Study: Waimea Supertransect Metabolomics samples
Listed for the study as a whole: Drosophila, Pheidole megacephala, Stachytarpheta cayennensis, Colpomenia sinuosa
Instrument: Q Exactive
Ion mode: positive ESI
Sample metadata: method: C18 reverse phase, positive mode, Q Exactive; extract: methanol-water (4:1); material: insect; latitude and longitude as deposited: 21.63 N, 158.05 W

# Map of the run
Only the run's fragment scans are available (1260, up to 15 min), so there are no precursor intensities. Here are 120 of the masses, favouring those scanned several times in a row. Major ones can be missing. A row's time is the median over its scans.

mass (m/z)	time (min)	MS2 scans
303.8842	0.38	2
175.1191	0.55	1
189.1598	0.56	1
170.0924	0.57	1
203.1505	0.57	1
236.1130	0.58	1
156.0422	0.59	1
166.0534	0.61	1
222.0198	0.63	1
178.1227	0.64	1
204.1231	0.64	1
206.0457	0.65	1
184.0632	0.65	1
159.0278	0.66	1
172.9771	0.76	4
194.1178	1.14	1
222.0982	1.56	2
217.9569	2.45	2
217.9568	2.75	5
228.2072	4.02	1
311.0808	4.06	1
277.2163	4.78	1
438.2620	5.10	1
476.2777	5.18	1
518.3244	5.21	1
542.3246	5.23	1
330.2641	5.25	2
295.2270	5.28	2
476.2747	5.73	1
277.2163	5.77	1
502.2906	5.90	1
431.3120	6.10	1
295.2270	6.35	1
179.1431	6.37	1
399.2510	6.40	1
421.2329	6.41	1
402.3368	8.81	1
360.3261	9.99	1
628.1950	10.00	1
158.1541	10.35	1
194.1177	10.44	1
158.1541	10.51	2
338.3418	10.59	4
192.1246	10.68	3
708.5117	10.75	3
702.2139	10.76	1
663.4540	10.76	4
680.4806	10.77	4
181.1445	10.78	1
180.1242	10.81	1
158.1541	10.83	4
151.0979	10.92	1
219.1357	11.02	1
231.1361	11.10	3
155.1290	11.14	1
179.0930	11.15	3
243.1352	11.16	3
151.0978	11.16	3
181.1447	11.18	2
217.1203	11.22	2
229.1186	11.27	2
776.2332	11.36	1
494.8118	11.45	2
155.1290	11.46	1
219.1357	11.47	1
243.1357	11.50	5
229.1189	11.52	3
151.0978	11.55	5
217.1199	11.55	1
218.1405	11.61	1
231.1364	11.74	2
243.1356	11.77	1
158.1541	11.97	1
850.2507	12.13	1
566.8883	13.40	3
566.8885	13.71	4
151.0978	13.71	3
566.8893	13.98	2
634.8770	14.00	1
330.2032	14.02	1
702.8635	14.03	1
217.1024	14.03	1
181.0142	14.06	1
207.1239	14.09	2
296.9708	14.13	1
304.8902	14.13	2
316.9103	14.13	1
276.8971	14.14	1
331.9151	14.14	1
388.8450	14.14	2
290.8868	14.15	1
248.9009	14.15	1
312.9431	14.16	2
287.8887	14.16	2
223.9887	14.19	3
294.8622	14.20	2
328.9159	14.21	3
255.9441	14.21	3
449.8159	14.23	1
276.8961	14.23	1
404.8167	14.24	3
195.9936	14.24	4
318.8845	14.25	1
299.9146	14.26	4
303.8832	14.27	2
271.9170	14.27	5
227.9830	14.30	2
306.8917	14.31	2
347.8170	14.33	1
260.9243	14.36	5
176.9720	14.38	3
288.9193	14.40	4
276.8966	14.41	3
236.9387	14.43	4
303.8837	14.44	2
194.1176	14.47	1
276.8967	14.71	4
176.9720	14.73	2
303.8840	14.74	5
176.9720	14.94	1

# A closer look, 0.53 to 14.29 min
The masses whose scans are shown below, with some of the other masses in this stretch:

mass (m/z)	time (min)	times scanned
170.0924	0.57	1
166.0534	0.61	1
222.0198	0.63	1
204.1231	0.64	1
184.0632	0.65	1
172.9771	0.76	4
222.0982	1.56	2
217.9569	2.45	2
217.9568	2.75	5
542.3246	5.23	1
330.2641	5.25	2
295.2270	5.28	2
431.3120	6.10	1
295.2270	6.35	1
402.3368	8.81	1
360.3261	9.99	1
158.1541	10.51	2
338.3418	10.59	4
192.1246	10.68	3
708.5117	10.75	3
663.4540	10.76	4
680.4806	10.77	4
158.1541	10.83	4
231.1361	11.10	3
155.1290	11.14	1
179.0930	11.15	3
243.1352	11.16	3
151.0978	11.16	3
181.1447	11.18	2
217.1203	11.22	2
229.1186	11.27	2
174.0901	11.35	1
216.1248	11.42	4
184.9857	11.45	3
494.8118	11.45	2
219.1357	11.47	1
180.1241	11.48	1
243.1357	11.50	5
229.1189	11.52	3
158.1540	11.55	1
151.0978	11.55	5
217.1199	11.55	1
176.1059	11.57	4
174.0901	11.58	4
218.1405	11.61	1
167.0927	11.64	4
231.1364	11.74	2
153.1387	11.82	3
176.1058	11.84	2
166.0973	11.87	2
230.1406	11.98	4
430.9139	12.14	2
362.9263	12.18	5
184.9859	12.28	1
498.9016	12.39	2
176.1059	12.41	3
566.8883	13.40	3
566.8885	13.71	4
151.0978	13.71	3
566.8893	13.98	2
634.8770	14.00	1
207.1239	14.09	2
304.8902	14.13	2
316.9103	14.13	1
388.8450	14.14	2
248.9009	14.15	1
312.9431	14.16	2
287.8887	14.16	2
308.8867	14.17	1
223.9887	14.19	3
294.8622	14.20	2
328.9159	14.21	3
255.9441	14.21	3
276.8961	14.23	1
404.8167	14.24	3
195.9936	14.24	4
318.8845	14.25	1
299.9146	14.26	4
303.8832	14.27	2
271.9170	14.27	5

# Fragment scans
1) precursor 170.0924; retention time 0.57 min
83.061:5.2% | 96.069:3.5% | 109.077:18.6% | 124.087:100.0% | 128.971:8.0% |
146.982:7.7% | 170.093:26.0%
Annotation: Likely 1-Methyl-L-histidine, Cn1cnc(CC(N)C(=O)O)c1 (C7H11N3O2, [M+H]+). Confidence 0.78. Class: Carboxylic acids and derivatives.
Candidates for C7H11N3O2 [M+H]+, with the chance of each: 1-Methyl-L-histidine, Cn1cnc(CC(N)C(=O)O)c1 78% | 3-methylhistidine, Cn1cncc1CC(N)C(=O)O 4% | not listed 18%
Peaks: m/z 83.061 C4H7N2+ (piece *c1cn(C)cn1) | m/z 109.077 C6H9N2+ (CH3NO2 lost) | m/z 124.087 C6H10N3+ (CH2O2 lost) | m/z 170.093 C7H12N3O2+ (precursor)

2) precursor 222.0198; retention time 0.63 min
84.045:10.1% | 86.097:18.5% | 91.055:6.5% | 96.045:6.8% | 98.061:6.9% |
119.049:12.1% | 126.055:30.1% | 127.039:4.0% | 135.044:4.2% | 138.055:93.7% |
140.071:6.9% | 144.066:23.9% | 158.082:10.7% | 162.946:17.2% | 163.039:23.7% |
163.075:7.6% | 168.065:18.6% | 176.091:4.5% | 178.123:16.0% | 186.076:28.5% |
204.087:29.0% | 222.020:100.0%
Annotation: Ion formula C5H13KNO4S+; adduct and structure open. Another ion of the same compound would help confirm this. Some main peaks are unassigned, so the spectrum may be mixed.

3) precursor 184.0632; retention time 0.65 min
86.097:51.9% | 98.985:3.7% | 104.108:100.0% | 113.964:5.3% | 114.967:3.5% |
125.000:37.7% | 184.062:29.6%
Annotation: Likely choline sulfate, C[N+](C)(C)CCOS(=O)(=O)[O-] (C5H13NO4S, [M+H]+). Confidence 0.74. Class: Organic sulfuric acids and derivatives.
Candidates for C5H13NO4S [M+H]+, with the chance of each: choline sulfate, C[N+](C)(C)CCOS(=O)(=O)[O-] 74% | not listed 26%
Peaks: m/z 86.097 C5H12N+ (H2O4S lost) | m/z 104.108 C5H14NO+ choline

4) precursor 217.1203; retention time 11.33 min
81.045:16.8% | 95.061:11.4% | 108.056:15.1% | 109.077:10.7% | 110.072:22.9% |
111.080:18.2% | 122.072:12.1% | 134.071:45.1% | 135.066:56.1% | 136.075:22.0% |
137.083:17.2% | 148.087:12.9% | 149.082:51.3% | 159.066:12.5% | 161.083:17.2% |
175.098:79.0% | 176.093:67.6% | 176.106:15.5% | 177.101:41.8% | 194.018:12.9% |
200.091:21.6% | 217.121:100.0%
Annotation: Best ion formula, uncertain: C10H13N6+. Confidence 0.74.
Peaks: m/z 81.045 C4H5N2+ | m/z 95.061 C5H7N2+ | m/z 108.056 C5H6N3+ | m/z 109.077 C6H9N2+ | m/z 110.072 C5H8N3+ | m/z 122.072 C6H8N3+ (C4H5N3 lost) | m/z 134.071 C7H8N3+ (C3H5N3 lost) | m/z 135.066 C6H7N4+ (C4H6N2 lost) | m/z 136.075 C6H8N4+• | m/z 137.083 C6H9N4+ (C4H4N2 lost) | m/z 148.087 C8H10N3+ (C2H3N3 lost) | m/z 149.082 C7H9N4+ (C3H4N2 lost) | m/z 159.066 C8H7N4+ (C2H6N2 lost) | m/z 161.083 C8H9N4+ (C2H4N2 lost) | m/z 175.098 C9H11N4+ (CH2N2 lost) | m/z 176.106 C9H12N4+• | m/z 177.101 C8H11N5+• | m/z 217.121 C10H13N6+ (precursor)

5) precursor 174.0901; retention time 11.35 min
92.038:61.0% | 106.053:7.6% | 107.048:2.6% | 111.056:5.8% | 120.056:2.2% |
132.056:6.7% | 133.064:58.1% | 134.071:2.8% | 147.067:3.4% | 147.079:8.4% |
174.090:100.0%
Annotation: Precursor loses HCN to 147.079. By mass alone: 147.067 C7H7N4+, 132.056 C7H6N3+. No confident formula. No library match.

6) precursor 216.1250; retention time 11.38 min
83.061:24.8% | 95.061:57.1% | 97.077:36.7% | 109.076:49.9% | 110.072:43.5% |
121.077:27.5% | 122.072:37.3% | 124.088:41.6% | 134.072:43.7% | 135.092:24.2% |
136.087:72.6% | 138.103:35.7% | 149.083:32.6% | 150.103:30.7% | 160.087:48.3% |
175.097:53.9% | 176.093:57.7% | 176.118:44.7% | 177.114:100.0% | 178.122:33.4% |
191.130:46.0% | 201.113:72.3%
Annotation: Ion formula C11H14N5+; adduct and structure open. A better scan would help confirm this. Confidence 0.94.
Peaks: m/z 83.061 C4H7N2+ | m/z 95.061 C5H7N2+ | m/z 97.077 C5H9N2+ | m/z 109.076 C6H9N2+ | m/z 110.072 C5H8N3+ | m/z 121.077 C7H9N2+ (C4H5N3 lost) | m/z 122.072 C6H8N3+ (C5H6N2 lost) | m/z 124.088 C6H10N3+ (C5H4N2 lost) | m/z 134.072 C7H8N3+ (C4H6N2 lost) | m/z 135.092 C8H11N2+ (C3H3N3 lost) | m/z 136.087 C7H10N3+ (C4H4N2 lost) | m/z 138.103 C7H12N3+ (C4H2N2 lost) | m/z 149.083 C7H9N4+ (C4H5N lost) | m/z 150.103 C8H12N3+ (C3H2N2 lost) | m/z 160.087 C9H10N3+ (C2H4N2 lost) | m/z 176.118 C10H14N3+ (CN2 lost)

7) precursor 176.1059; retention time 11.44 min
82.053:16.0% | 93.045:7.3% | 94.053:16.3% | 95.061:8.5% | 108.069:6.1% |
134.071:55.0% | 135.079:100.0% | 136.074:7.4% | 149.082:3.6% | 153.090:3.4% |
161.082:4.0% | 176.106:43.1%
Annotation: By mass alone: 134.071 C7H8N3+. No confident formula. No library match.

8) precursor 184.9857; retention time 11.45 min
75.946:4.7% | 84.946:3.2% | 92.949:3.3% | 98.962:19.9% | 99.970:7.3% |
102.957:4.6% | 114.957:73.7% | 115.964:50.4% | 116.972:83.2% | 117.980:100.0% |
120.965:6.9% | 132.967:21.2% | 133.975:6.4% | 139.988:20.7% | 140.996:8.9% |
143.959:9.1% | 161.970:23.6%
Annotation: Likely inorganic or metal-containing ion. Confidence 0.80.

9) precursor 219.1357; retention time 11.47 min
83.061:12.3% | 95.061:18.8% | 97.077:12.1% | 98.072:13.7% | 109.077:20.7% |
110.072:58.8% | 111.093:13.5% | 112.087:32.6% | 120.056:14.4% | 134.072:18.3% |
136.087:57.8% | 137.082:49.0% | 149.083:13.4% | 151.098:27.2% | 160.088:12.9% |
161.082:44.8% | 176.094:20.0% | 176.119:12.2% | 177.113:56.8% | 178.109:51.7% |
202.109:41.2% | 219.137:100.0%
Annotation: Best ion formula, uncertain: C10H15N6+. Confidence 0.74.
Peaks: m/z 83.061 C4H7N2+ | m/z 95.061 C5H7N2+ | m/z 97.077 C5H9N2+ | m/z 98.072 C4H8N3+ | m/z 109.077 C6H9N2+ | m/z 110.072 C5H8N3+ | m/z 111.093 C6H11N2+ | m/z 112.087 C5H10N3+ | m/z 120.056 C6H6N3+ (C4H9N3 lost) | m/z 134.072 C7H8N3+ (C3H7N3 lost) | m/z 136.087 C7H10N3+ (C3H5N3 lost) | m/z 137.082 C6H9N4+ (C4H6N2 lost) | m/z 149.083 C7H9N4+ (C3H6N2 lost) | m/z 151.098 C7H11N4+ (C3H4N2 lost) | m/z 160.088 C9H10N3+ (CH5N3 lost) | m/z 161.082 C8H9N4+ (C2H6N2 lost) | m/z 176.094 C8H10N5+ (C2H5N lost) | m/z 178.109 C8H12N5+ (C2H3N lost) | m/z 202.109 C10H12N5+ (NH3 lost) | m/z 219.137 C10H15N6+ (precursor)

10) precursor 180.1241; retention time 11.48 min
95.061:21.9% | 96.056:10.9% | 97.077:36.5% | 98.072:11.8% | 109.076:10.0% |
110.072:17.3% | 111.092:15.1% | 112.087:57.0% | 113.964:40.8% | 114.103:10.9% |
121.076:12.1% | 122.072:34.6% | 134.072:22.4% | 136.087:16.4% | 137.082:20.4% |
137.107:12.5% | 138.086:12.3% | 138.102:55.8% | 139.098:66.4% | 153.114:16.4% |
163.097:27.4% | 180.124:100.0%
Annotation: Best ion formula, uncertain: C8H14N5+. Confidence 0.57.
Peaks: m/z 95.061 C5H7N2+ (C3H7N3 lost) | m/z 96.056 C4H6N3+ (C4H8N2 lost) | m/z 97.077 C5H9N2+ (C3H5N3 lost) | m/z 98.072 C4H8N3+ (C4H6N2 lost) | m/z 109.076 C6H9N2+ (C2H5N3 lost) | m/z 110.072 C5H8N3+ (C3H6N2 lost) | m/z 111.092 C6H11N2+ (C2H3N3 lost) | m/z 112.087 C5H10N3+ (C3H4N2 lost) | m/z 114.103 C5H12N3+ (C3H2N2 lost) | m/z 121.076 C7H9N2+ (CH5N3 lost) | m/z 122.072 C6H8N3+ (C2H6N2 lost) | m/z 134.072 C7H8N3+ (CH6N2 lost) | m/z 136.087 C7H10N3+ (CH4N2 lost) | m/z 137.082 C6H9N4+ (C2H5N lost) | m/z 138.102 C7H12N3+ (CH2N2 lost) | m/z 139.098 C6H11N4+ (C2H3N lost) | m/z 153.114 C7H13N4+ (HCN lost) | m/z 180.124 C8H14N5+ (precursor)

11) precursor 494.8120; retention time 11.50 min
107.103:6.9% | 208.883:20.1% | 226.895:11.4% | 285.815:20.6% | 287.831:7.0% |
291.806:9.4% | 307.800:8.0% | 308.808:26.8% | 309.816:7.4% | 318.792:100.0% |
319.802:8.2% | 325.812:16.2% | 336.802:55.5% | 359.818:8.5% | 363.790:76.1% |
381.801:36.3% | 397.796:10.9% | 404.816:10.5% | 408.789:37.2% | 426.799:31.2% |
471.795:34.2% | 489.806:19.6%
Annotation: Likely inorganic or metal-containing ion. Confidence 0.80.

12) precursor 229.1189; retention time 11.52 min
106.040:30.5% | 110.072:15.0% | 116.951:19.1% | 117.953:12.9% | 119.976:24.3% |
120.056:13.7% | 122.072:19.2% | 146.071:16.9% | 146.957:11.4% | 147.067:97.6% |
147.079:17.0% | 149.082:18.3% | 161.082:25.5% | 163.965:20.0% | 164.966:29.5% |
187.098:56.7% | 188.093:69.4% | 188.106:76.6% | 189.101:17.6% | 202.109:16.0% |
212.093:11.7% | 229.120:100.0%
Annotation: Best ion formula, uncertain: C11H13N6+. Confidence 0.57.
Peaks: m/z 106.040 C5H4N3+ | m/z 110.072 C5H8N3+ | m/z 120.056 C6H6N3+ | m/z 122.072 C6H8N3+ | m/z 146.071 C8H8N3+ (C3H5N3 lost) | m/z 147.067 C7H7N4+ (C4H6N2 lost) | m/z 147.079 C8H9N3+• | m/z 149.082 C7H9N4+ (C4H4N2 lost) | m/z 161.082 C8H9N4+ (C3H4N2 lost) | m/z 187.098 C10H11N4+ (CH2N2 lost) | m/z 188.093 C9H10N5+ (C2H3N lost) | m/z 188.106 C10H12N4+• | m/z 202.109 C10H12N5+ (HCN lost) | m/z 212.093 C11H10N5+ (NH3 lost) | m/z 229.120 C11H13N6+ (precursor)

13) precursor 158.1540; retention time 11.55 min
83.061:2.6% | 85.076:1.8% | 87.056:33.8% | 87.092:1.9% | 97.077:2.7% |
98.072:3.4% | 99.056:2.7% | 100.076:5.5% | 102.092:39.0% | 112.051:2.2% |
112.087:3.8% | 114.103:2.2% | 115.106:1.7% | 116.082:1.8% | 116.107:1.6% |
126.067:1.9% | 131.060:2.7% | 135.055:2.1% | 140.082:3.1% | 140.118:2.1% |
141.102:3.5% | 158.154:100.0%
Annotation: Best ion formula, uncertain: C9H20NO+. The call may need more than this one scan. Confidence 0.84.
Peaks: m/z 100.076 C5H10NO+ (C4H10 lost) | m/z 102.092 C5H12NO+ (C4H8 lost) | m/z 116.107 C6H14NO+ (C3H6 lost) | m/z 158.154 C9H20NO+ (precursor)

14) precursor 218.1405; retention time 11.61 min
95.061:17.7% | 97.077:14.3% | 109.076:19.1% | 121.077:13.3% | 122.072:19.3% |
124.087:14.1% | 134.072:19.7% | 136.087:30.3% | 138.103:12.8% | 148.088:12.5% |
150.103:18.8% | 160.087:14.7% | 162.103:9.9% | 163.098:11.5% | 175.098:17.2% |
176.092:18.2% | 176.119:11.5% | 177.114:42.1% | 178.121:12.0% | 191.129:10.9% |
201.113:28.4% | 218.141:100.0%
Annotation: Best ion formula, uncertain: C11H16N5+. A better scan would help confirm this. Confidence 0.90.
Peaks: m/z 95.061 C5H7N2+ | m/z 97.077 C5H9N2+ | m/z 109.076 C6H9N2+ | m/z 121.077 C7H9N2+ (C4H7N3 lost) | m/z 122.072 C6H8N3+ (C5H8N2 lost) | m/z 124.087 C6H10N3+ (C5H6N2 lost) | m/z 134.072 C7H8N3+ (C4H8N2 lost) | m/z 136.087 C7H10N3+ (C4H6N2 lost) | m/z 138.103 C7H12N3+ (C4H4N2 lost) | m/z 148.088 C8H10N3+ (C3H6N2 lost) | m/z 150.103 C8H12N3+ (C3H4N2 lost) | m/z 160.087 C9H10N3+ (C2H6N2 lost) | m/z 162.103 C9H12N3+ (C2H4N2 lost) | m/z 163.098 C8H11N4+ (C3H5N lost) | m/z 175.098 C9H11N4+ (C2H5N lost) | m/z 176.119 C10H14N3+ (CH2N2 lost) | m/z 178.121 C9H14N4+• | m/z 191.129 C10H15N4+ (HCN lost) | m/z 201.113 C11H13N4+ (NH3 lost) | m/z 218.141 C11H16N5+ (precursor)

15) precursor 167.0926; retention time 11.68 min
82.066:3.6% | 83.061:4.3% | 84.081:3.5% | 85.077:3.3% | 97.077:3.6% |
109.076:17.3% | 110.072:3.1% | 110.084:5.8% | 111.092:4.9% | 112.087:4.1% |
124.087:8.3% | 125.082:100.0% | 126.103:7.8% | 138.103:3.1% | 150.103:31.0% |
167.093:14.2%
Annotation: Ion C7H11N4O+, likely [M+H]+ of C7H10N4O; structure open. Confidence 0.90.
Candidates for C7H10N4O [M+H]+, with the chance of each: CC(=O)Nc1nc(C)nc(C)n1 (in silico) 9% | CC(=O)Nc1nnc(C)c(C)n1 (in silico) 5% | N-(4-amino-2-methylpyrimidin-5-yl)acetamide, CC(=O)Nc1cnc(C)nc1N 4% | not listed 82%
Peaks: m/z 83.061 C4H7N2+ (C3H4N2O lost) | m/z 109.076 C6H9N2+ (CH2N2O lost) | m/z 111.092 C6H11N2+ (CN2O lost) | m/z 112.087 C5H10N3+ (C2HNO lost) | m/z 124.087 C6H10N3+ (HNCO lost) | m/z 125.082 C5H9N4+ (C2H2O lost) | m/z 167.093 C7H11N4O+ (precursor)

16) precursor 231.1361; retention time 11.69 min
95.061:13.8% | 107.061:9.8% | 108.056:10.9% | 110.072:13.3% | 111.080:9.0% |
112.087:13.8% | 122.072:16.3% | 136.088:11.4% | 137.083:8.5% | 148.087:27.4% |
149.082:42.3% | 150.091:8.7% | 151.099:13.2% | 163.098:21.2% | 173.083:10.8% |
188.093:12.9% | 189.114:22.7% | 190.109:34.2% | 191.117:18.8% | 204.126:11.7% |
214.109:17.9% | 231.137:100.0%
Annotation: Precursor loses HCN to 204.126. By mass alone: 173.083 C9H9N4+, 163.098 C7H15O4+, 151.099 C7H11N4+, 149.082 C6H13O4+, 137.083 C6H9N4+, 136.088 C7H10N3+, 122.072 C6H8N3+, 112.087 C5H10N3+, 110.072 C5H8N3+, 108.056 C5H6N3+, 95.061 C5H7N2+. Often a marker: 110.072 (histidine immonium); isomers are possible. No confident formula. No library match.

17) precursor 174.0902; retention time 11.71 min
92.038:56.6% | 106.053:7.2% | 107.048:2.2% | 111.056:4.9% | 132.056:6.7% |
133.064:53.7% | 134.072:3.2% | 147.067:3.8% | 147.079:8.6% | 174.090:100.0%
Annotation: Precursor loses HCN to 147.079. By mass alone: 147.067 C7H7N4+, 134.072 C7H8N3+, 132.056 C7H6N3+. No confident formula. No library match.

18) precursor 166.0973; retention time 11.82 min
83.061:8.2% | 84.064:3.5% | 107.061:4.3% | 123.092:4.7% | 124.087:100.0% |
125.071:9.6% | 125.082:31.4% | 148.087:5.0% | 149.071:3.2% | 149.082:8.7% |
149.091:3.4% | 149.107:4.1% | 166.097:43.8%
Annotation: Ion C8H12N3O+, likely [M+H]+ of C8H11N3O; structure open. Confidence 0.88.
Candidates for C8H11N3O [M+H]+, with the chance of each: N-(2,5-dimethylpyrimidin-4-yl)acetamide, CC(=O)Nc1nc(C)ncc1C (in silico) 9% | CC(=O)Nc1cnc(C)nc1C (in silico) 4% | CC(=O)Nc1nc(C)cnc1C (in silico) 4% | not listed 83%
Peaks: m/z 83.061 C4H7N2+ (C4H5NO lost) | m/z 107.061 C6H7N2+ (C2H5NO lost) | m/z 123.092 C7H11N2+ (HNCO lost) | m/z 124.087 C6H10N3+ (C2H2O lost) | m/z 125.071 C6H9N2O+ (C2H3N lost) | m/z 148.087 C8H10N3+ (H2O lost) | m/z 166.097 C8H12N3O+ (precursor)

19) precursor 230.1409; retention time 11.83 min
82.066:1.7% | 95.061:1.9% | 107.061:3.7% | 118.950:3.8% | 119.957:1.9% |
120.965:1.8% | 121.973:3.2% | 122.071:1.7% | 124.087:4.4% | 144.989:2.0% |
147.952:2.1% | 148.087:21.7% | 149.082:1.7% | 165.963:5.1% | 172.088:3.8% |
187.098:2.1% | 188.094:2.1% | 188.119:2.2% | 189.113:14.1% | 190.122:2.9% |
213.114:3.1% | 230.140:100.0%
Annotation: Best ion formula, uncertain: C12H16N5+. Confidence 0.70.
Peaks: m/z 82.066 C5H8N+ | m/z 95.061 C5H7N2+ | m/z 107.061 C6H7N2+ | m/z 122.071 C6H8N3+ | m/z 124.087 C6H10N3+ | m/z 148.087 C8H10N3+ (C4H6N2 lost) | m/z 149.082 C7H9N4+ (C5H7N lost) | m/z 172.088 C10H10N3+ (C2H6N2 lost) | m/z 187.098 C10H11N4+ (C2H5N lost) | m/z 188.094 C9H10N5+ (C3H6 lost) | m/z 188.119 C11H14N3+ (CH2N2 lost) | m/z 189.113 C10H13N4+ (C2H3N lost) | m/z 190.122 C10H14N4+• | m/z 213.114 C12H13N4+ (NH3 lost) | m/z 230.140 C12H16N5+ (precursor)

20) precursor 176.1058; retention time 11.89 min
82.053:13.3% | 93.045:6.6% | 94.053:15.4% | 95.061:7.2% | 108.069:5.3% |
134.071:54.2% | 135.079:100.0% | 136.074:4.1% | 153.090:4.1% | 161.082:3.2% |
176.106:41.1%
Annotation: By mass alone: 134.071 C7H8N3+. No confident formula. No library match.

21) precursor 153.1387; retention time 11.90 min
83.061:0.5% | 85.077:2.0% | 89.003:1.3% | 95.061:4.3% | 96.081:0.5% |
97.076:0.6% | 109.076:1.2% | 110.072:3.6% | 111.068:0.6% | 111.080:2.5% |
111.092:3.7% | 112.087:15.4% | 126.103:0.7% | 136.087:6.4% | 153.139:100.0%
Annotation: Best ion formula, uncertain: C9H17N2+. The call may need more than this one scan.

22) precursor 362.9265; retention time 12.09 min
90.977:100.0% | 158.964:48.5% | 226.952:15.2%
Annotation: Likely salt cluster ion. Confidence 0.94.

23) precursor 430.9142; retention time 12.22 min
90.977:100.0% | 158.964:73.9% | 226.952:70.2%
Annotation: Likely salt cluster ion. Confidence 0.84.

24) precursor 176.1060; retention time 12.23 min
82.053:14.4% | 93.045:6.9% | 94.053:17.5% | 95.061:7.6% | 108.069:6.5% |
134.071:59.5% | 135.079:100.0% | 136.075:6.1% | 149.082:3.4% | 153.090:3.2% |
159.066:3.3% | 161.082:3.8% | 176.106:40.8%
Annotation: By mass alone: 134.071 C7H8N3+. No confident formula. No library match.

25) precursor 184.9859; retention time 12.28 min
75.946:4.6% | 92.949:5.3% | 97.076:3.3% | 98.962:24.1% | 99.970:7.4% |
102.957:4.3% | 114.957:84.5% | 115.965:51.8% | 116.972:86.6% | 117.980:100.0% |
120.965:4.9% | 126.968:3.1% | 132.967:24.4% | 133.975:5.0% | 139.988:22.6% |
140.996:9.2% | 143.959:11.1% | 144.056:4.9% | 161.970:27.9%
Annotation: Likely inorganic or metal-containing ion. Confidence 0.80.

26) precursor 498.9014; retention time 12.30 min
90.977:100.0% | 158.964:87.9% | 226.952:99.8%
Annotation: Likely salt cluster ion. Confidence 0.96.

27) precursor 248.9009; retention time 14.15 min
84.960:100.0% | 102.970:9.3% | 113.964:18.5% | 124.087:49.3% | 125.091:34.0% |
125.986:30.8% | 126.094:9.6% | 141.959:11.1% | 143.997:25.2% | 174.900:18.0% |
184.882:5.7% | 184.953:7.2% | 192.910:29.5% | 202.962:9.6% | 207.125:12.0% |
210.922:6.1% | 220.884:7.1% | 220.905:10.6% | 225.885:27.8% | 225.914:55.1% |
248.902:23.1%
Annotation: Likely inorganic or metal-containing ion. Confidence 0.65.

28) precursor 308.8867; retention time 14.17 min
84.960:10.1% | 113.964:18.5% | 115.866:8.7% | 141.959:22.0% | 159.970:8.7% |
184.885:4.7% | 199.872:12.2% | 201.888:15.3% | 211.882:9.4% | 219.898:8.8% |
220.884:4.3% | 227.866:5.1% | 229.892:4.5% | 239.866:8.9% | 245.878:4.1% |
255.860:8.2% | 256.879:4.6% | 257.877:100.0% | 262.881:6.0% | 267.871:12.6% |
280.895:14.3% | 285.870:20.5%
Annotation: Likely inorganic or metal-containing ion. Confidence 0.80.

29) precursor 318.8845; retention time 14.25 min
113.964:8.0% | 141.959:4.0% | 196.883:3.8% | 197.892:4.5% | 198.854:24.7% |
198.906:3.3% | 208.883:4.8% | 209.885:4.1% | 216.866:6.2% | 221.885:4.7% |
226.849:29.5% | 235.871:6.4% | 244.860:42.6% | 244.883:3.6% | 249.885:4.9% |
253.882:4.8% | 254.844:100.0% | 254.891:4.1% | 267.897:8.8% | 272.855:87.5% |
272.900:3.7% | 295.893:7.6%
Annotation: Likely inorganic or metal-containing ion. Confidence 0.80.

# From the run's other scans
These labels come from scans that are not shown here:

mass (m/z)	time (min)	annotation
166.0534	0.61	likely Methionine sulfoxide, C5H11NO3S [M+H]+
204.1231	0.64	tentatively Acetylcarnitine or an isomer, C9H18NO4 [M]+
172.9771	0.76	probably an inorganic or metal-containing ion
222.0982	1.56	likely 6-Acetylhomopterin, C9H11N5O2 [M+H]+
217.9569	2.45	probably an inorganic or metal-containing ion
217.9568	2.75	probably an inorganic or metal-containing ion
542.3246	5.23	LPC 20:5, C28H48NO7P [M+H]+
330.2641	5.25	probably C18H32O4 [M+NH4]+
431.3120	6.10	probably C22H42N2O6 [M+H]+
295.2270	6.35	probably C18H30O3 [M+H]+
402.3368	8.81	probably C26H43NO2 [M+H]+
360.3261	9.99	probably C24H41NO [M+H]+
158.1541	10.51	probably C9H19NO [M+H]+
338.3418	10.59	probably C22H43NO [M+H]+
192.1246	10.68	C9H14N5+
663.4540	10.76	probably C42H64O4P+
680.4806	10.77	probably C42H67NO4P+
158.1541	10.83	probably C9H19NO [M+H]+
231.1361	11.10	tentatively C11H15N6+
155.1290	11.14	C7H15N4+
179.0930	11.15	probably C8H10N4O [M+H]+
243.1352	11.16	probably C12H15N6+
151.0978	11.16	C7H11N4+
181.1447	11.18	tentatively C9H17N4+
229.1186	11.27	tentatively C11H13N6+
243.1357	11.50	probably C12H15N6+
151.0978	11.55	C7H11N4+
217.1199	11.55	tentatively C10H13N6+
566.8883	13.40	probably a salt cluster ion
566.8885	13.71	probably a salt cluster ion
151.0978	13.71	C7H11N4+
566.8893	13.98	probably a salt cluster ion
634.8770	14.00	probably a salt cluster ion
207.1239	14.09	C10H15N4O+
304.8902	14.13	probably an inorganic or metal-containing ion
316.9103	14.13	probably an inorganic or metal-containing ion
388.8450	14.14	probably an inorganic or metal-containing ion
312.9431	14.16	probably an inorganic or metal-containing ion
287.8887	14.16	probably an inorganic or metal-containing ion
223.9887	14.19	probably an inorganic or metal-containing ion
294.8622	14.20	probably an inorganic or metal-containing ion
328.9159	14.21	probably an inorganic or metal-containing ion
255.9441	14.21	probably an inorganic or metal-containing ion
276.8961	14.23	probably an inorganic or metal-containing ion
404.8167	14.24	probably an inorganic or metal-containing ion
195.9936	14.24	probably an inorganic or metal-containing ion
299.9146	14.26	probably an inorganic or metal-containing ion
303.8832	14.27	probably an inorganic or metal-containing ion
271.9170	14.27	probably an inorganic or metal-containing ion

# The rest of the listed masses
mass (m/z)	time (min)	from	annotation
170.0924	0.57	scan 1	likely 1-Methyl-L-histidine, C7H11N3O2 [M+H]+
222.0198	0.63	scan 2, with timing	probably [M+K]+ of the molecule that gives 184.0632 (likely choline sulfate)
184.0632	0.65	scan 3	likely choline sulfate, C5H13NO4S [M+H]+
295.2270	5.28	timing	probably [M+H-H2O]+ of the molecule that gives 330.2641 (C18H32O4)
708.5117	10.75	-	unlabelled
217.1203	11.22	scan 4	tentatively C10H13N6+
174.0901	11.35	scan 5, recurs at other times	unlabelled (perhaps background, or a peak's tail)
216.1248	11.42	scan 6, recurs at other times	probably C11H14N5+ (perhaps background, or a peak's tail)
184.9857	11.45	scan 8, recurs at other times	probably an inorganic or metal-containing ion (perhaps background, or a peak's tail)
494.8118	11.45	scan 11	probably an inorganic or metal-containing ion
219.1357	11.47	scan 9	tentatively C10H15N6+
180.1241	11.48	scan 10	tentatively C8H14N5+
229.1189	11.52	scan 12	tentatively C11H13N6+
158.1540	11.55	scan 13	tentatively C9H20NO+
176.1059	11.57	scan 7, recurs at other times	unlabelled (perhaps background, or a peak's tail)
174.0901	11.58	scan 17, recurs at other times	unlabelled (perhaps background, or a peak's tail)
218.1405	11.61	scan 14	tentatively C11H16N5+
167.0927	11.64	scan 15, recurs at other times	probably C7H10N4O [M+H]+ (perhaps background, or a peak's tail)
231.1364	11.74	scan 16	unlabelled
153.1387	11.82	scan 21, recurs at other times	tentatively C9H17N2+ (perhaps background, or a peak's tail)
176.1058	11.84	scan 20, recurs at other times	unlabelled (perhaps background, or a peak's tail)
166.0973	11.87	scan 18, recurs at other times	probably C8H11N3O [M+H]+ (perhaps background, or a peak's tail)
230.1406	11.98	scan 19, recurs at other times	tentatively C12H16N5+ (perhaps background, or a peak's tail)
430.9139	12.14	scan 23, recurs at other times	probably a salt cluster ion (perhaps background, or a peak's tail)
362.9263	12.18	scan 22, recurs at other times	probably a salt cluster ion (perhaps background, or a peak's tail)
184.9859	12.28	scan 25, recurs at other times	probably an inorganic or metal-containing ion (perhaps background, or a peak's tail)
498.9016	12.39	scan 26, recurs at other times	probably a salt cluster ion (perhaps background, or a peak's tail)
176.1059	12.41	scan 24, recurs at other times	unlabelled (perhaps background, or a peak's tail)
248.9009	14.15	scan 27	probably an inorganic or metal-containing ion
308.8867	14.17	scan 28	probably an inorganic or metal-containing ion
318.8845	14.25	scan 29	probably an inorganic or metal-containing ion

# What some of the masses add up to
- At 0.65 min, 2 masses probably come from one molecule, likely choline sulfate (C5H13NO4S): 184.0632 [M+H]+ and 222.0198 [M+K]+.
- At 5.25 min, 2 masses probably come from one molecule, C18H32O4: 330.2641 [M+NH4]+ and 295.2270 [M+H-H2O]+.